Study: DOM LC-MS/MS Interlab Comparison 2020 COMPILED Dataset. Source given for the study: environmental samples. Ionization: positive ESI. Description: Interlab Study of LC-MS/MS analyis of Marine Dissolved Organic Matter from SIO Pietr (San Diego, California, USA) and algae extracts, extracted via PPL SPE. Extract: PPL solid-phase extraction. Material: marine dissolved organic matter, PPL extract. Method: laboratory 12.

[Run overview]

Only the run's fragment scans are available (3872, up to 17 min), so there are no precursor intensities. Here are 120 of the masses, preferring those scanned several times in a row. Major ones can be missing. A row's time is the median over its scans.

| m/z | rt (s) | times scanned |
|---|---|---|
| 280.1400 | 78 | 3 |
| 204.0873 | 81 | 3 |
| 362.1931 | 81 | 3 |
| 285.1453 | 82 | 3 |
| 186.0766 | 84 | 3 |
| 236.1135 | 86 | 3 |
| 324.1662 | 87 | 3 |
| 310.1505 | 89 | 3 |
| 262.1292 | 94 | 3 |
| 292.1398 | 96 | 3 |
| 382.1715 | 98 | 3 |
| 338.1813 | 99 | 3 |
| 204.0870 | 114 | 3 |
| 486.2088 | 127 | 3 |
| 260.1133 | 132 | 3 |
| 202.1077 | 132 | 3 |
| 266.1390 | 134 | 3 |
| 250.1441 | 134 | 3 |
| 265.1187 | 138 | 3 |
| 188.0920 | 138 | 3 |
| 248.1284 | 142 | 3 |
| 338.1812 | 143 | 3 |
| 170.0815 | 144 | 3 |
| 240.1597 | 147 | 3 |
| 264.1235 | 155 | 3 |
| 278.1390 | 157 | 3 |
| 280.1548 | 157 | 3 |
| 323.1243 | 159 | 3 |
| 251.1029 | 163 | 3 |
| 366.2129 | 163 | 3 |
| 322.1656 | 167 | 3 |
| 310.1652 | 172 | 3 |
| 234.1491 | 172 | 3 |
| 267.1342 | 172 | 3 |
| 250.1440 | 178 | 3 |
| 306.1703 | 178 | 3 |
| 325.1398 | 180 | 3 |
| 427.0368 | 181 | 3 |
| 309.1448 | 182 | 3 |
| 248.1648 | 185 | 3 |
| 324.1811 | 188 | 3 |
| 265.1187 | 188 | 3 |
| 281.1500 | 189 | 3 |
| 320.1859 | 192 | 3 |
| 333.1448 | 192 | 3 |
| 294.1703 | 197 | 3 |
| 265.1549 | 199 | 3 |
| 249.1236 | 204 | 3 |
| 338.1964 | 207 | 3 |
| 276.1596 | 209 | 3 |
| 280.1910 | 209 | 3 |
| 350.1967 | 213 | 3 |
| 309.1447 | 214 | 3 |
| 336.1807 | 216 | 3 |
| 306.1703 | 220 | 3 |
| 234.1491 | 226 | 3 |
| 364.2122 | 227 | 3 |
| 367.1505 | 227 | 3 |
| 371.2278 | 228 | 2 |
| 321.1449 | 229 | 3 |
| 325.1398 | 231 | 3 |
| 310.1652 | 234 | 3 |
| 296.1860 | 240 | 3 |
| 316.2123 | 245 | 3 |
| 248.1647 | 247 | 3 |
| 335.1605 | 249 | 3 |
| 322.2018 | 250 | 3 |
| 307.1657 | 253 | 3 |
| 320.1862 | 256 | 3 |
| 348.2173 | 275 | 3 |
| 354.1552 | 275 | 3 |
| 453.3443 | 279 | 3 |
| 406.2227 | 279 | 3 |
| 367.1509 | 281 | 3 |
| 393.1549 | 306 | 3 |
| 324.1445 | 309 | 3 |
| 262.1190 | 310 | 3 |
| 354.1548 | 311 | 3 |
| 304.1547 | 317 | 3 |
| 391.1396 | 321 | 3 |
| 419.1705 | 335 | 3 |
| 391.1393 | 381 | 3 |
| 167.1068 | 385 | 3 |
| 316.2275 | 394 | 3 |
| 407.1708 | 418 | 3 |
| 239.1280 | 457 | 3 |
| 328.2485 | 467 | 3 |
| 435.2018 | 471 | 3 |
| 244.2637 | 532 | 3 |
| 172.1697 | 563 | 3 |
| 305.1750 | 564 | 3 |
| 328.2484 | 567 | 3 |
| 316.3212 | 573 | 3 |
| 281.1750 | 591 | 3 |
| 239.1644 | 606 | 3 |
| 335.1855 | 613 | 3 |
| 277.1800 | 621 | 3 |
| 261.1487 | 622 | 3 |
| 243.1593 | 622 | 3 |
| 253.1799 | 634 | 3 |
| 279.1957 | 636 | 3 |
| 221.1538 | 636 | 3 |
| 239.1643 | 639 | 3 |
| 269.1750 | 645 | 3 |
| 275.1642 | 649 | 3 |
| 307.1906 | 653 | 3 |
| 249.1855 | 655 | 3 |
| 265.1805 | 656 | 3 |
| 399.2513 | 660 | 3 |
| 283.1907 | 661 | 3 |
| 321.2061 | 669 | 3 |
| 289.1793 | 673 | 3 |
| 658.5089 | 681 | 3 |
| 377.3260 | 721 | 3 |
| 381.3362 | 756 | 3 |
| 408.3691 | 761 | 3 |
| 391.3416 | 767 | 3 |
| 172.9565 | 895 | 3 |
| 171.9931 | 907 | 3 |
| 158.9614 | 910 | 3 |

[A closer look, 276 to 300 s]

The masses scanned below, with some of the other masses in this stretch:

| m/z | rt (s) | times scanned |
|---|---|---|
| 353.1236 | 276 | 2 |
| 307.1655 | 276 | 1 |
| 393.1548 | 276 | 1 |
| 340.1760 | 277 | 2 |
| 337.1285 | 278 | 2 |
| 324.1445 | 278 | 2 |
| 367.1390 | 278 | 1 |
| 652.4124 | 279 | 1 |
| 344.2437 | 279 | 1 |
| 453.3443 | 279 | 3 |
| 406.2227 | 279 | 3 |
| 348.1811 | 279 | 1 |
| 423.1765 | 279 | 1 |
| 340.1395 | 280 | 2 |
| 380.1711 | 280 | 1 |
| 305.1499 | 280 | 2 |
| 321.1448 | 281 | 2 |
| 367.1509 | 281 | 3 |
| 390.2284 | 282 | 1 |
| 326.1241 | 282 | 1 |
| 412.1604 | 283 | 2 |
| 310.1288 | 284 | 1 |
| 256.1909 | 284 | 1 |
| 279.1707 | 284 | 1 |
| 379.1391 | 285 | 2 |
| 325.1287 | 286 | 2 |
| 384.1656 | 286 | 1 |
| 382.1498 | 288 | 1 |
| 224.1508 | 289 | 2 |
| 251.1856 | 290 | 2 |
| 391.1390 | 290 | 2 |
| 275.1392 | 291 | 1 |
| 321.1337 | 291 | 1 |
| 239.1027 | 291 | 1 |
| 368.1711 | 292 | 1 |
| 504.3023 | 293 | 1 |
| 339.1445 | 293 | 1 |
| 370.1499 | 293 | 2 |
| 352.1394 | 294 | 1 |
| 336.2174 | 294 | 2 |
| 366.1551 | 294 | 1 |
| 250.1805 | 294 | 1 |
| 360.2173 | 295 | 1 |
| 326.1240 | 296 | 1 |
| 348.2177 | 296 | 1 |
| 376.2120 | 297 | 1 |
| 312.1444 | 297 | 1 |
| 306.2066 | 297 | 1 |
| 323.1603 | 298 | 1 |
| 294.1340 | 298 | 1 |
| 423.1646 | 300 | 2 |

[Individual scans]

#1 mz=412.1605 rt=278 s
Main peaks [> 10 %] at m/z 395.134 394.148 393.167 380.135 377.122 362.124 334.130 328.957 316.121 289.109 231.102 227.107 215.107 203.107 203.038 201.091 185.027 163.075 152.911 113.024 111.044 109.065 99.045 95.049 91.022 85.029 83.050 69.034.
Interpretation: Best ion formula, uncertain: C19H26NO9+.
Peaks:
69.034 = C4H5O+
83.050 = C5H7O+
85.029 = C4H5O2+
95.049 = C6H7O+
99.045 = C5H7O2+
109.065 = C7H9O+
111.044 = C6H7O2+
113.024 = C5H5O3+
163.075 = C10H11O2+
201.091 = C13H13O2+
203.107 = C13H15O2+
215.107 = C14H15O2+ loss of C5H11NO7
227.107 = C15H15O2+ loss of C4H11NO7
231.102 = C14H15O3+ loss of C5H11NO6
289.109 = C16H17O5+ loss of C3H9NO4
316.121 = C17H18NO5+
334.130 = C17H20NO6+ loss of C2H6O3
362.124 = C18H20NO7+
380.135 = C18H22NO8+ loss of CH4O
395.134 = C19H23O9+ loss of NH3

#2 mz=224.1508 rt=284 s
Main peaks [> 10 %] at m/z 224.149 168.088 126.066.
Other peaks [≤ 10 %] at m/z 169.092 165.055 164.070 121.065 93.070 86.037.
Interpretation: C10H18N5O+; most likely C10H17N5O as [M+H]+. No structure assigned. Likely class: Triazines.
Ranked candidates for C10H17N5O [M+H]+:
49% CC(C)(C)Nc1nc(NC2CC2)nc(=O)[nH]1
4% C=CCOc1nc(N)nc(NC(C)(C)C)n1 (in silico)
47% not listed
Peaks:
126.066 = C5H8N3O+ loss of C5H10N2
168.088 = C6H10N5O+ loss of C4H8
224.149 = C10H18N5O+ (precursor)

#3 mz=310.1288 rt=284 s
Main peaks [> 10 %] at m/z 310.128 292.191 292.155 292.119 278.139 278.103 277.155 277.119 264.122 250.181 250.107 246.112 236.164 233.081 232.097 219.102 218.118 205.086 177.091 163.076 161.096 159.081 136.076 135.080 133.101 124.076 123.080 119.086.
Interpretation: C15H20NO6+; most likely C15H19NO6 as [M+H]+. No structure assigned.
Peaks:
119.086 = C9H11+ loss of C6H9NO6
124.076 = C7H10NO+ loss of C8H10O5
135.080 = C9H11O+ loss of C6H9NO5
136.076 = C8H10NO+ loss of C7H10O5
159.081 = C11H11O+ loss of C4H9NO5
161.096 = C11H13O+ loss of C4H7NO5
163.076 = C10H11O2+ loss of C5H9NO4
177.091 = C11H13O2+ loss of C4H7NO4
205.086 = C12H13O3+ loss of C3H7NO3
218.118 = C13H16NO2+ loss of C2H4O4
219.102 = C13H15O3+ loss of C2H5NO3
232.097 = C13H14NO3+ loss of C2H6O3
233.081 = C13H13O4+ loss of C2H7NO2
250.107 = C13H16NO4+ loss of C2H4O2
278.103 = C14H16NO5+ loss of CH4O
292.119 = C15H18NO5+ loss of H2O
310.128 = C15H20NO6+ (precursor)

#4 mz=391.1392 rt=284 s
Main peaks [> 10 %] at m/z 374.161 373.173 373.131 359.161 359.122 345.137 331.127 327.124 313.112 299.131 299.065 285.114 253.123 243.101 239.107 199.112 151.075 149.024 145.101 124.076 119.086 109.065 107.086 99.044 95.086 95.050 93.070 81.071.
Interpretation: Ion formula C20H23O8+; adduct and structure open.
Peaks:
81.071 = C6H9+
93.070 = C7H9+
95.050 = C6H7O+
95.086 = C7H11+
99.044 = C5H7O2+
107.086 = C8H11+
109.065 = C7H9O+
119.086 = C9H11+
145.101 = C11H13+
149.024 = C8H5O3+
151.075 = C9H11O2+
199.112 = C14H15O+ loss of C6H8O7
239.107 = C16H15O2+ loss of C4H8O6
243.101 = C15H15O3+ loss of C5H8O5
253.123 = C17H17O2+ loss of C3H6O6
285.114 = C17H17O4+ loss of C3H6O4
327.124 = C19H19O5+ loss of CH2O2 + H2O
373.131 = C20H21O7+ loss of H2O

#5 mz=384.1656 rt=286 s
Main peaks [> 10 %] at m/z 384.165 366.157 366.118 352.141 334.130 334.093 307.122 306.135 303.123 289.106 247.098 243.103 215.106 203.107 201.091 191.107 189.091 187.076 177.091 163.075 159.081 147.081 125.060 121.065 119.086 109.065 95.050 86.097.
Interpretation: Ion formula C18H26NO8+; adduct and structure open.
Peaks:
95.050 = C6H7O+
109.065 = C7H9O+
119.086 = C9H11+
121.065 = C8H9O+
125.060 = C7H9O2+
147.081 = C10H11O+
159.081 = C11H11O+
163.075 = C10H11O2+
177.091 = C11H13O2+
187.076 = C12H11O2+ loss of C6H15NO6
189.091 = C12H13O2+ loss of C6H13NO6
191.107 = C12H15O2+ loss of C6H11NO6
201.091 = C13H13O2+ loss of C5H13NO6
203.107 = C13H15O2+ loss of C5H11NO6
215.106 = C14H15O2+ loss of C4H11NO6
243.103 = C15H15O3+
247.098 = C14H15O4+ loss of C4H11NO4
303.123 = C17H19O5+
306.135 = C16H20NO5+ loss of C2H6O3
334.130 = C17H20NO6+
352.141 = C17H22NO7+ loss of CH4O
366.157 = C18H24NO7+ loss of H2O
384.165 = C18H26NO8+ (precursor)

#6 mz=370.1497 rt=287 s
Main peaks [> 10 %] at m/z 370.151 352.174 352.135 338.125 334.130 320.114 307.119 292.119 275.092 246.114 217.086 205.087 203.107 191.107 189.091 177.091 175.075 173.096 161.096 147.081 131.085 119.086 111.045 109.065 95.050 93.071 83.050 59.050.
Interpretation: Ion formula C17H24NO8+; adduct and structure open.
Peaks:
59.050 = C3H7O+
83.050 = C5H7O+
93.071 = C7H9+
95.050 = C6H7O+
109.065 = C7H9O+
111.045 = C6H7O2+
119.086 = C9H11+
131.085 = C10H11+
147.081 = C10H11O+
161.096 = C11H13O+
173.096 = C12H13O+ loss of C5H11NO7
175.075 = C11H11O2+ loss of C6H13NO6
177.091 = C11H13O2+ loss of C6H11NO6
189.091 = C12H13O2+ loss of C5H11NO6
191.107 = C12H15O2+ loss of C5H9NO6
203.107 = C13H15O2+ loss of C4H9NO6
205.087 = C12H13O3+ loss of C5H11NO5
217.086 = C13H13O3+ loss of C4H11NO5
246.114 = C14H16NO3+ loss of C3H8O5
275.092 = C15H15O5+
292.119 = C15H18NO5+ loss of C2H6O3
307.119 = C16H19O6+ loss of CH5NO2
320.114 = C16H18NO6+
334.130 = C17H20NO6+ loss of 2 H2O
338.125 = C16H20NO7+ loss of CH4O
370.151 = C17H24NO8+ (precursor)

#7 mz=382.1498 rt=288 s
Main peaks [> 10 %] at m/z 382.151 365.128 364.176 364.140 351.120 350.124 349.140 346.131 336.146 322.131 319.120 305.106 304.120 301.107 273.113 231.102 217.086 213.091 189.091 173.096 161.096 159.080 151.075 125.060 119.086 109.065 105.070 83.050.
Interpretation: Ion formula C18H24NO8+; adduct and structure open.
Peaks:
83.050 = C5H7O+
105.070 = C8H9+
109.065 = C7H9O+
119.086 = C9H11+
125.060 = C7H9O2+
151.075 = C9H11O2+
159.080 = C11H11O+
161.096 = C11H13O+
173.096 = C12H13O+
189.091 = C12H13O2+ loss of C6H11NO6
213.091 = C14H13O2+ loss of C4H11NO6
217.086 = C13H13O3+ loss of C5H11NO5
231.102 = C14H15O3+ loss of C4H9NO5
273.113 = C16H17O4+ loss of C2H7NO4
301.107 = C17H17O5+
304.120 = C16H18NO5+ loss of C2H6O3
319.120 = C17H19O6+ loss of CH5NO2
322.131 = C16H20NO6+ loss of C2H4O2
336.146 = C17H22NO6+ loss of CH2O2
346.131 = C18H20NO6+ loss of 2 H2O
350.124 = C17H20NO7+ loss of CH4O
364.140 = C18H22NO7+ loss of H2O
382.151 = C18H24NO8+ (precursor)

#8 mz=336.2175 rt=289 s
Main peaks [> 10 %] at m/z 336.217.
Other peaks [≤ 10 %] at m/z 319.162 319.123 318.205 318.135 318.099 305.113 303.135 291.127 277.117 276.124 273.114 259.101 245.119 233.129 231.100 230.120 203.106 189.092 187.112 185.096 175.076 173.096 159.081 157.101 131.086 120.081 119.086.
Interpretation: Ion formula C19H30NO4+; adduct and structure open.

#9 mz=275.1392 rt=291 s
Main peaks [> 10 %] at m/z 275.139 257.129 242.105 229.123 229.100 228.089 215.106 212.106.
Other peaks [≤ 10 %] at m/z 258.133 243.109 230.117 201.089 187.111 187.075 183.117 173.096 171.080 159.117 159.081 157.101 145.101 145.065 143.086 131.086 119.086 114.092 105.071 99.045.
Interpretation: Ion formula C15H19N2O3+; adduct and structure open.
Peaks:
99.045 = C5H7O2+ loss of C10H12N2O
105.071 = C8H9+ loss of C7H10N2O3
114.092 = C6H12NO+ loss of C9H7NO2
119.086 = C9H11+ loss of C6H8N2O3
131.086 = C10H11+ loss of C5H8N2O3
143.086 = C11H11+ loss of C4H8N2O3
145.065 = C10H9O+ loss of C5H10N2O2
145.101 = C11H13+ loss of C4H6N2O3
159.081 = C11H11O+ loss of C4H8N2O2
159.117 = C12H15+ loss of C3H4N2O3
173.096 = C12H13O+ loss of C3H6N2O2
183.117 = C14H15+ loss of CH4N2O3
215.106 = C14H15O2+ loss of CH4N2O
230.117 = C14H16NO2+ loss of CH3NO
242.105 = C14H14N2O2+•
257.129 = C15H17N2O2+ loss of H2O
275.139 = C15H19N2O3+ (precursor)

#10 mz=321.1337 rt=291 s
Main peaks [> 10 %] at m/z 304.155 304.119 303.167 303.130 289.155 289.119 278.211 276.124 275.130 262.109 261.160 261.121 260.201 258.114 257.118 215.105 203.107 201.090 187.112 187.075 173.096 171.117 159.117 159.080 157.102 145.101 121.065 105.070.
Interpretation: C17H21O6+; most likely C17H20O6 as [M+H]+. No structure assigned.

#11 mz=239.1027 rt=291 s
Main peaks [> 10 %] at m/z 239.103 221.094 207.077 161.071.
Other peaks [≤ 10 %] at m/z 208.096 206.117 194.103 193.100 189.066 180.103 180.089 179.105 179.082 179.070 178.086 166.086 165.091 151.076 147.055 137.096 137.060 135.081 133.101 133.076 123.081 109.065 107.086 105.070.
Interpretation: Ion formula C11H15N2O4+; adduct and structure open.
Peaks:
105.070 = C8H9+ loss of C3H6N2O4
107.086 = C8H11+ loss of C3H4N2O4
109.065 = C7H9O+ loss of C4H6N2O3
133.076 = C8H9N2+ loss of C3H6O4
135.081 = C9H11O+ loss of C2H4N2O3
137.060 = C8H9O2+ loss of C3H6N2O2
137.096 = C9H13O+ loss of C2H2N2O3
147.055 = C8H7N2O+ loss of C3H8O3
151.076 = C9H11O2+ loss of C2H4N2O2
161.071 = C9H9N2O+ loss of C2H6O3
165.091 = C10H13O2+ loss of CH2N2O2
166.086 = C9H12NO2+ loss of C2H3NO2
178.086 = C10H12NO2+ loss of CH3NO2
179.082 = C9H11N2O2+ loss of C2H4O2
180.103 = C10H14NO2+ loss of CHNO2
189.066 = C10H9N2O2+
207.077 = C10H11N2O3+ loss of CH4O
221.094 = C11H13N2O3+ loss of H2O
239.103 = C11H15N2O4+ (precursor)

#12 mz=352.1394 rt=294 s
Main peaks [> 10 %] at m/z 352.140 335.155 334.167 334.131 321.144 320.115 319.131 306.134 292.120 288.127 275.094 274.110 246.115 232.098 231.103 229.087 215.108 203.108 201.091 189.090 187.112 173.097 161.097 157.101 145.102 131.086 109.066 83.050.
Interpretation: Ion formula C17H22NO7+; adduct and structure open.
Peaks:
83.050 = C5H7O+
109.066 = C7H9O+
131.086 = C10H11+
145.102 = C11H13+
157.101 = C12H13+ loss of C5H9NO7
161.097 = C11H13O+ loss of C6H9NO6
173.097 = C12H13O+ loss of C5H9NO6
187.112 = C13H15O+ loss of C4H7NO6
201.091 = C13H13O2+ loss of C4H9NO5
203.108 = C13H15O2+ loss of C4H7NO5
215.108 = C14H15O2+ loss of C3H7NO5
229.087 = C14H13O3+ loss of C3H9NO4
231.103 = C14H15O3+ loss of C3H7NO4
232.098 = C13H14NO3+ loss of C4H8O4
274.110 = C15H16NO4+ loss of C2H6O3
275.094 = C15H15O5+ loss of C2H7NO2
292.120 = C15H18NO5+ loss of C2H4O2
306.134 = C16H20NO5+ loss of CH2O2
320.115 = C16H18NO6+ loss of CH4O
334.131 = C17H20NO6+ loss of H2O
352.140 = C17H22NO7+ (precursor)

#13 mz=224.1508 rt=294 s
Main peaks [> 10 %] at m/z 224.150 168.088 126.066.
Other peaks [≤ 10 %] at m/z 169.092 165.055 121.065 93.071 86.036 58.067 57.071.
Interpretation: C10H18N5O+; most likely C10H17N5O as [M+H]+. No structure assigned. Likely class: Triazines.
Ranked candidates for C10H17N5O [M+H]+:
49% CC(C)(C)Nc1nc(NC2CC2)nc(=O)[nH]1
4% C=CCOc1nc(N)nc(NC(C)(C)C)n1 (in silico)
47% not listed
Peaks:
126.066 = C5H8N3O+ loss of C5H10N2
168.088 = C6H10N5O+ loss of C4H8
224.150 = C10H18N5O+ (precursor)

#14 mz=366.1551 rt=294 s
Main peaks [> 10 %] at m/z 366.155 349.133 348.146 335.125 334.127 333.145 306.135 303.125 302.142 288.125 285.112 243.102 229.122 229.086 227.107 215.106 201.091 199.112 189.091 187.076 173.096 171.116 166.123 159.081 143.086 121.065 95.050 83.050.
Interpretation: Ion formula C18H24NO7+; adduct and structure open.
Peaks:
83.050 = C5H7O+
95.050 = C6H7O+
121.065 = C8H9O+
143.086 = C11H11+
159.081 = C11H11O+
166.123 = C10H16NO+
187.076 = C12H11O2+ loss of C6H13NO5
189.091 = C12H13O2+ loss of C6H11NO5
199.112 = C14H15O+ loss of C4H9NO6
201.091 = C13H13O2+ loss of C5H11NO5
215.106 = C14H15O2+ loss of C4H9NO5
227.107 = C15H15O2+ loss of C3H9NO5
229.086 = C14H13O3+ loss of C4H11NO4
229.122 = C15H17O2+ loss of C3H7NO5
243.102 = C15H15O3+ loss of C3H9NO4
285.112 = C17H17O4+
288.125 = C16H18NO4+ loss of C2H6O3
303.125 = C17H19O5+ loss of CH5NO2
306.135 = C16H20NO5+ loss of C2H4O2
348.146 = C18H22NO6+ loss of H2O
366.155 = C18H24NO7+ (precursor)

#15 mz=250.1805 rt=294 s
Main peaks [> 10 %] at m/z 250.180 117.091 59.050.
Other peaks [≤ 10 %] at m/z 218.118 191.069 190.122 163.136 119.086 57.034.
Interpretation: Ion formula C15H24NO2+; adduct and structure open.
Peaks:
57.034 = C3H5O+ loss of C12H19NO
59.050 = C3H7O+ loss of C12H17NO
117.091 = C6H13O2+ loss of C9H11N
119.086 = C9H11+ loss of C6H13NO2
250.180 = C15H24NO2+ (precursor)

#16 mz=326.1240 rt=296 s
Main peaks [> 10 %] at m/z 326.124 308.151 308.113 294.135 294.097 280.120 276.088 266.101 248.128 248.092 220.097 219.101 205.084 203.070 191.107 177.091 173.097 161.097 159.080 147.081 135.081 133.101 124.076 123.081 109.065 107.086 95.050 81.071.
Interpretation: C15H20NO7+; most likely C15H19NO7 as [M+H]+. No structure assigned.
Peaks:
81.071 = C6H9+
95.050 = C6H7O+
107.086 = C8H11+
109.065 = C7H9O+
124.076 = C7H10NO+
135.081 = C9H11O+ loss of C6H9NO6
147.081 = C10H11O+ loss of C5H9NO6
159.080 = C11H11O+ loss of C4H9NO6
161.097 = C11H13O+ loss of C4H7NO6
173.097 = C12H13O+ loss of C3H7NO6
177.091 = C11H13O2+ loss of C4H7NO5
191.107 = C12H15O2+ loss of C3H5NO5
220.097 = C12H14NO3+ loss of C3H6O4
248.092 = C13H14NO4+ loss of C2H6O3
248.128 = C14H18NO3+ loss of CH2O4
276.088 = C14H14NO5+
280.120 = C14H18NO5+ loss of CH2O2
294.097 = C14H16NO6+ loss of CH4O
308.113 = C15H18NO6+ loss of H2O
326.124 = C15H20NO7+ (precursor)

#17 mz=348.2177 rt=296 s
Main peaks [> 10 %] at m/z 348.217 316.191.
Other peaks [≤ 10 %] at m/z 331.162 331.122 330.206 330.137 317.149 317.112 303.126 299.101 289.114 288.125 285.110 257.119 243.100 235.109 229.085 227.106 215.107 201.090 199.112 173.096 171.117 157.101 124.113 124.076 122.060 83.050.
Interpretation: Ion formula C20H30NO4+; adduct and structure open.
Peaks:
83.050 = C5H7O+
157.101 = C12H13+ loss of C8H17NO4
171.117 = C13H15+ loss of C7H15NO4
199.112 = C14H15O+ loss of C6H15NO3
215.107 = C14H15O2+ loss of C6H15NO2
316.191 = C19H26NO3+ loss of CH4O
330.206 = C20H28NO3+ loss of H2O
348.217 = C20H30NO4+ (precursor)

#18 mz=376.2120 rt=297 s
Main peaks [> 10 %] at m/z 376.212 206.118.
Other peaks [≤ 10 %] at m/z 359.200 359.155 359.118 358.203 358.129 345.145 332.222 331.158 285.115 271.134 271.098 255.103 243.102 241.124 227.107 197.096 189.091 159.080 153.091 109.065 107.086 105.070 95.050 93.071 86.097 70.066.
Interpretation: Best ion formula, uncertain: C21H30NO5+.
Peaks:
93.071 = C7H9+
95.050 = C6H7O+
105.070 = C8H9+
107.086 = C8H11+
109.065 = C7H9O+
153.091 = C9H13O2+
159.080 = C11H11O+
189.091 = C12H13O2+ loss of C9H17NO3
197.096 = C14H13O+ loss of C7H17NO4
206.118 = C12H16NO2+ loss of C9H14O3
227.107 = C15H15O2+ loss of C6H15NO3
241.124 = C16H17O2+ loss of C5H13NO3
243.102 = C15H15O3+ loss of C6H15NO2
271.134 = C17H19O3+ loss of C4H11NO2
332.222 = C20H30NO3+ loss of CO2
358.203 = C21H28NO4+ loss of H2O
376.212 = C21H30NO5+ (precursor)

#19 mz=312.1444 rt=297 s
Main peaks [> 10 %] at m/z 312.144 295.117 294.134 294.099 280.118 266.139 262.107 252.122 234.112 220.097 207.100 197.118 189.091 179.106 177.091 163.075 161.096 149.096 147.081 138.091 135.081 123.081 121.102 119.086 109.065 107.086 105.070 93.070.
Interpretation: C15H22NO6+; most likely C15H21NO6 as [M+H]+. No structure assigned.
Peaks:
93.070 = C7H9+
105.070 = C8H9+
107.086 = C8H11+
109.065 = C7H9O+
119.086 = C9H11+ loss of C6H11NO6
135.081 = C9H11O+ loss of C6H11NO5
138.091 = C8H12NO+ loss of C7H10O5
147.081 = C10H11O+ loss of C5H11NO5
149.096 = C10H13O+ loss of C5H9NO5
161.096 = C11H13O+ loss of C4H9NO5
163.075 = C10H11O2+ loss of C5H11NO4
189.091 = C12H13O2+ loss of C3H9NO4
197.118 = C11H17O3+ loss of C4H5NO3
220.097 = C12H14NO3+ loss of C3H8O3
234.112 = C13H16NO3+ loss of C2H6O3
266.139 = C14H20NO4+ loss of CH2O2
280.118 = C14H18NO5+ loss of CH4O
294.134 = C15H20NO5+ loss of H2O
312.144 = C15H22NO6+ (precursor)

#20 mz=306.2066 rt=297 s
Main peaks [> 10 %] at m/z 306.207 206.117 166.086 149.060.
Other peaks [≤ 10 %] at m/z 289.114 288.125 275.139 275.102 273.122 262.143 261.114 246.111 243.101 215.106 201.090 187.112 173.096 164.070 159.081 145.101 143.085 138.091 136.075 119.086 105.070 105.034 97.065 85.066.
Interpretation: Ion formula C18H28NO3+; adduct and structure open.
Peaks:
85.066 = C5H9O+
97.065 = C6H9O+
105.034 = C7H5O+
105.070 = C8H9+
119.086 = C9H11+ loss of C9H17NO3
138.091 = C8H12NO+ loss of C10H16O2
143.085 = C11H11+ loss of C7H17NO3
145.101 = C11H13+ loss of C7H15NO3
149.060 = C9H9O2+ loss of C9H19NO
159.081 = C11H11O+ loss of C7H17NO2
164.070 = C9H10NO2+ loss of C9H18O
166.086 = C9H12NO2+ loss of C9H16O
173.096 = C12H13O+ loss of C6H15NO2
187.112 = C13H15O+ loss of C5H13NO2
206.117 = C12H16NO2+ loss of C6H12O
262.143 = C15H20NO3+ loss of C3H8
306.207 = C18H28NO3+ (precursor)

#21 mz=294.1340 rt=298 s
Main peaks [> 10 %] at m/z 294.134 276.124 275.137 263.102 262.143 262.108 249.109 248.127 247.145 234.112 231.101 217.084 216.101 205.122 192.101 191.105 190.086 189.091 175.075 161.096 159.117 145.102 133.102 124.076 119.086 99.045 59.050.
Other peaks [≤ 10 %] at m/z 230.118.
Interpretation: Ion formula C15H20NO5+; adduct and structure open.
Peaks:
59.050 = C3H7O+
99.045 = C5H7O2+ loss of C10H13NO3
119.086 = C9H11+ loss of C6H9NO5
124.076 = C7H10NO+ loss of C8H10O4
145.102 = C11H13+ loss of C4H7NO5
159.117 = C12H15+ loss of C3H5NO5
161.096 = C11H13O+ loss of C4H7NO4
175.075 = C11H11O2+ loss of C4H9NO3
189.091 = C12H13O2+ loss of C3H7NO3
190.086 = C11H12NO2+ loss of C4H8O3
205.122 = C13H17O2+ loss of C2H3NO3
230.118 = C14H16NO2+ loss of CH2O2 + H2O
234.112 = C13H16NO3+ loss of C2H4O2
262.108 = C14H16NO4+ loss of CH4O
276.124 = C15H18NO4+ loss of H2O
294.134 = C15H20NO5+ (precursor)

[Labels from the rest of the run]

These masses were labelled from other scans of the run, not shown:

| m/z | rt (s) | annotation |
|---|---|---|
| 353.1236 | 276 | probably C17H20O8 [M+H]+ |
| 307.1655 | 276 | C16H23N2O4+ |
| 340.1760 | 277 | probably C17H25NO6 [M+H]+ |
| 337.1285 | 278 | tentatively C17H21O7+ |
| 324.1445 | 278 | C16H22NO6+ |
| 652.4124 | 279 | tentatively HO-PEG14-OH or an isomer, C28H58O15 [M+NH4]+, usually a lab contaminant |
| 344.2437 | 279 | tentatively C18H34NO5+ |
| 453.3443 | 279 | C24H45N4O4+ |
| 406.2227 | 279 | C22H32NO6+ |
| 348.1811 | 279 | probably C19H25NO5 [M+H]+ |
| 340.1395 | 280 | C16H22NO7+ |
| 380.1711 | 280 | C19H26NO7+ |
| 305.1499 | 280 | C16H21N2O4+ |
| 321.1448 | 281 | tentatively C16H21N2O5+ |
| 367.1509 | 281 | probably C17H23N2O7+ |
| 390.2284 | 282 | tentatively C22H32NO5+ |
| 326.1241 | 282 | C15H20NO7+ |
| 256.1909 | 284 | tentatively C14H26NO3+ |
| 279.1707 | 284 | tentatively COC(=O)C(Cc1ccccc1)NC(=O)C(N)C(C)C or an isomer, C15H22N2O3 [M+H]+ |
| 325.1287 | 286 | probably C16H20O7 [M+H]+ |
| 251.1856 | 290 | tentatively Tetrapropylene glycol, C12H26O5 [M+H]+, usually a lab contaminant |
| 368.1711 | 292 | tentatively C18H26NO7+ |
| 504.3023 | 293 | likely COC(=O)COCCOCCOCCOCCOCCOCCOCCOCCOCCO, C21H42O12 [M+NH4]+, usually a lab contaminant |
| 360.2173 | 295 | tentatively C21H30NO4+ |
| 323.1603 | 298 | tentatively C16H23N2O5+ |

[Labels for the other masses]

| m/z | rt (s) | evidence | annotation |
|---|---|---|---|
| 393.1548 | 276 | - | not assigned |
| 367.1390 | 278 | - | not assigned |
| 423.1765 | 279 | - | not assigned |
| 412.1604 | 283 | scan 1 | tentatively C19H26NO9+ |
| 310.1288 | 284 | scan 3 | probably C15H19NO6 [M+H]+ |
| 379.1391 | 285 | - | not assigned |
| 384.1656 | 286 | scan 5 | C18H26NO8+ |
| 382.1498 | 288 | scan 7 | C18H24NO8+ |
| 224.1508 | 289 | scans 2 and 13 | probably C10H17N5O [M+H]+ |
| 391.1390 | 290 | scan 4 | C20H23O8+ |
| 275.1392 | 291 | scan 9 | C15H19N2O3+ |
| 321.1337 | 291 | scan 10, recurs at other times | probably C17H20O6 [M+H]+ (perhaps background, or a peak's tail) |
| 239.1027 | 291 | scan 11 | C11H15N2O4+ |
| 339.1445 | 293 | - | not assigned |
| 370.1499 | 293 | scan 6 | C17H24NO8+ |
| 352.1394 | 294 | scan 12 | C17H22NO7+ |
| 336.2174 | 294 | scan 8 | probably C19H30NO4+ |
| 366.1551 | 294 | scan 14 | C18H24NO7+ |
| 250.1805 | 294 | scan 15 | C15H24NO2+ |
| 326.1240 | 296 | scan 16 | probably C15H19NO7 [M+H]+ |
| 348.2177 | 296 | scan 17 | C20H30NO4+ |
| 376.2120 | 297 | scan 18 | tentatively C21H30NO5+ |
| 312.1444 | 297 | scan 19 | probably C15H21NO6 [M+H]+ |
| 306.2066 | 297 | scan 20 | C18H28NO3+ |
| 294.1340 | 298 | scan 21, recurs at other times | C15H20NO5+ (perhaps background, or a peak's tail) |
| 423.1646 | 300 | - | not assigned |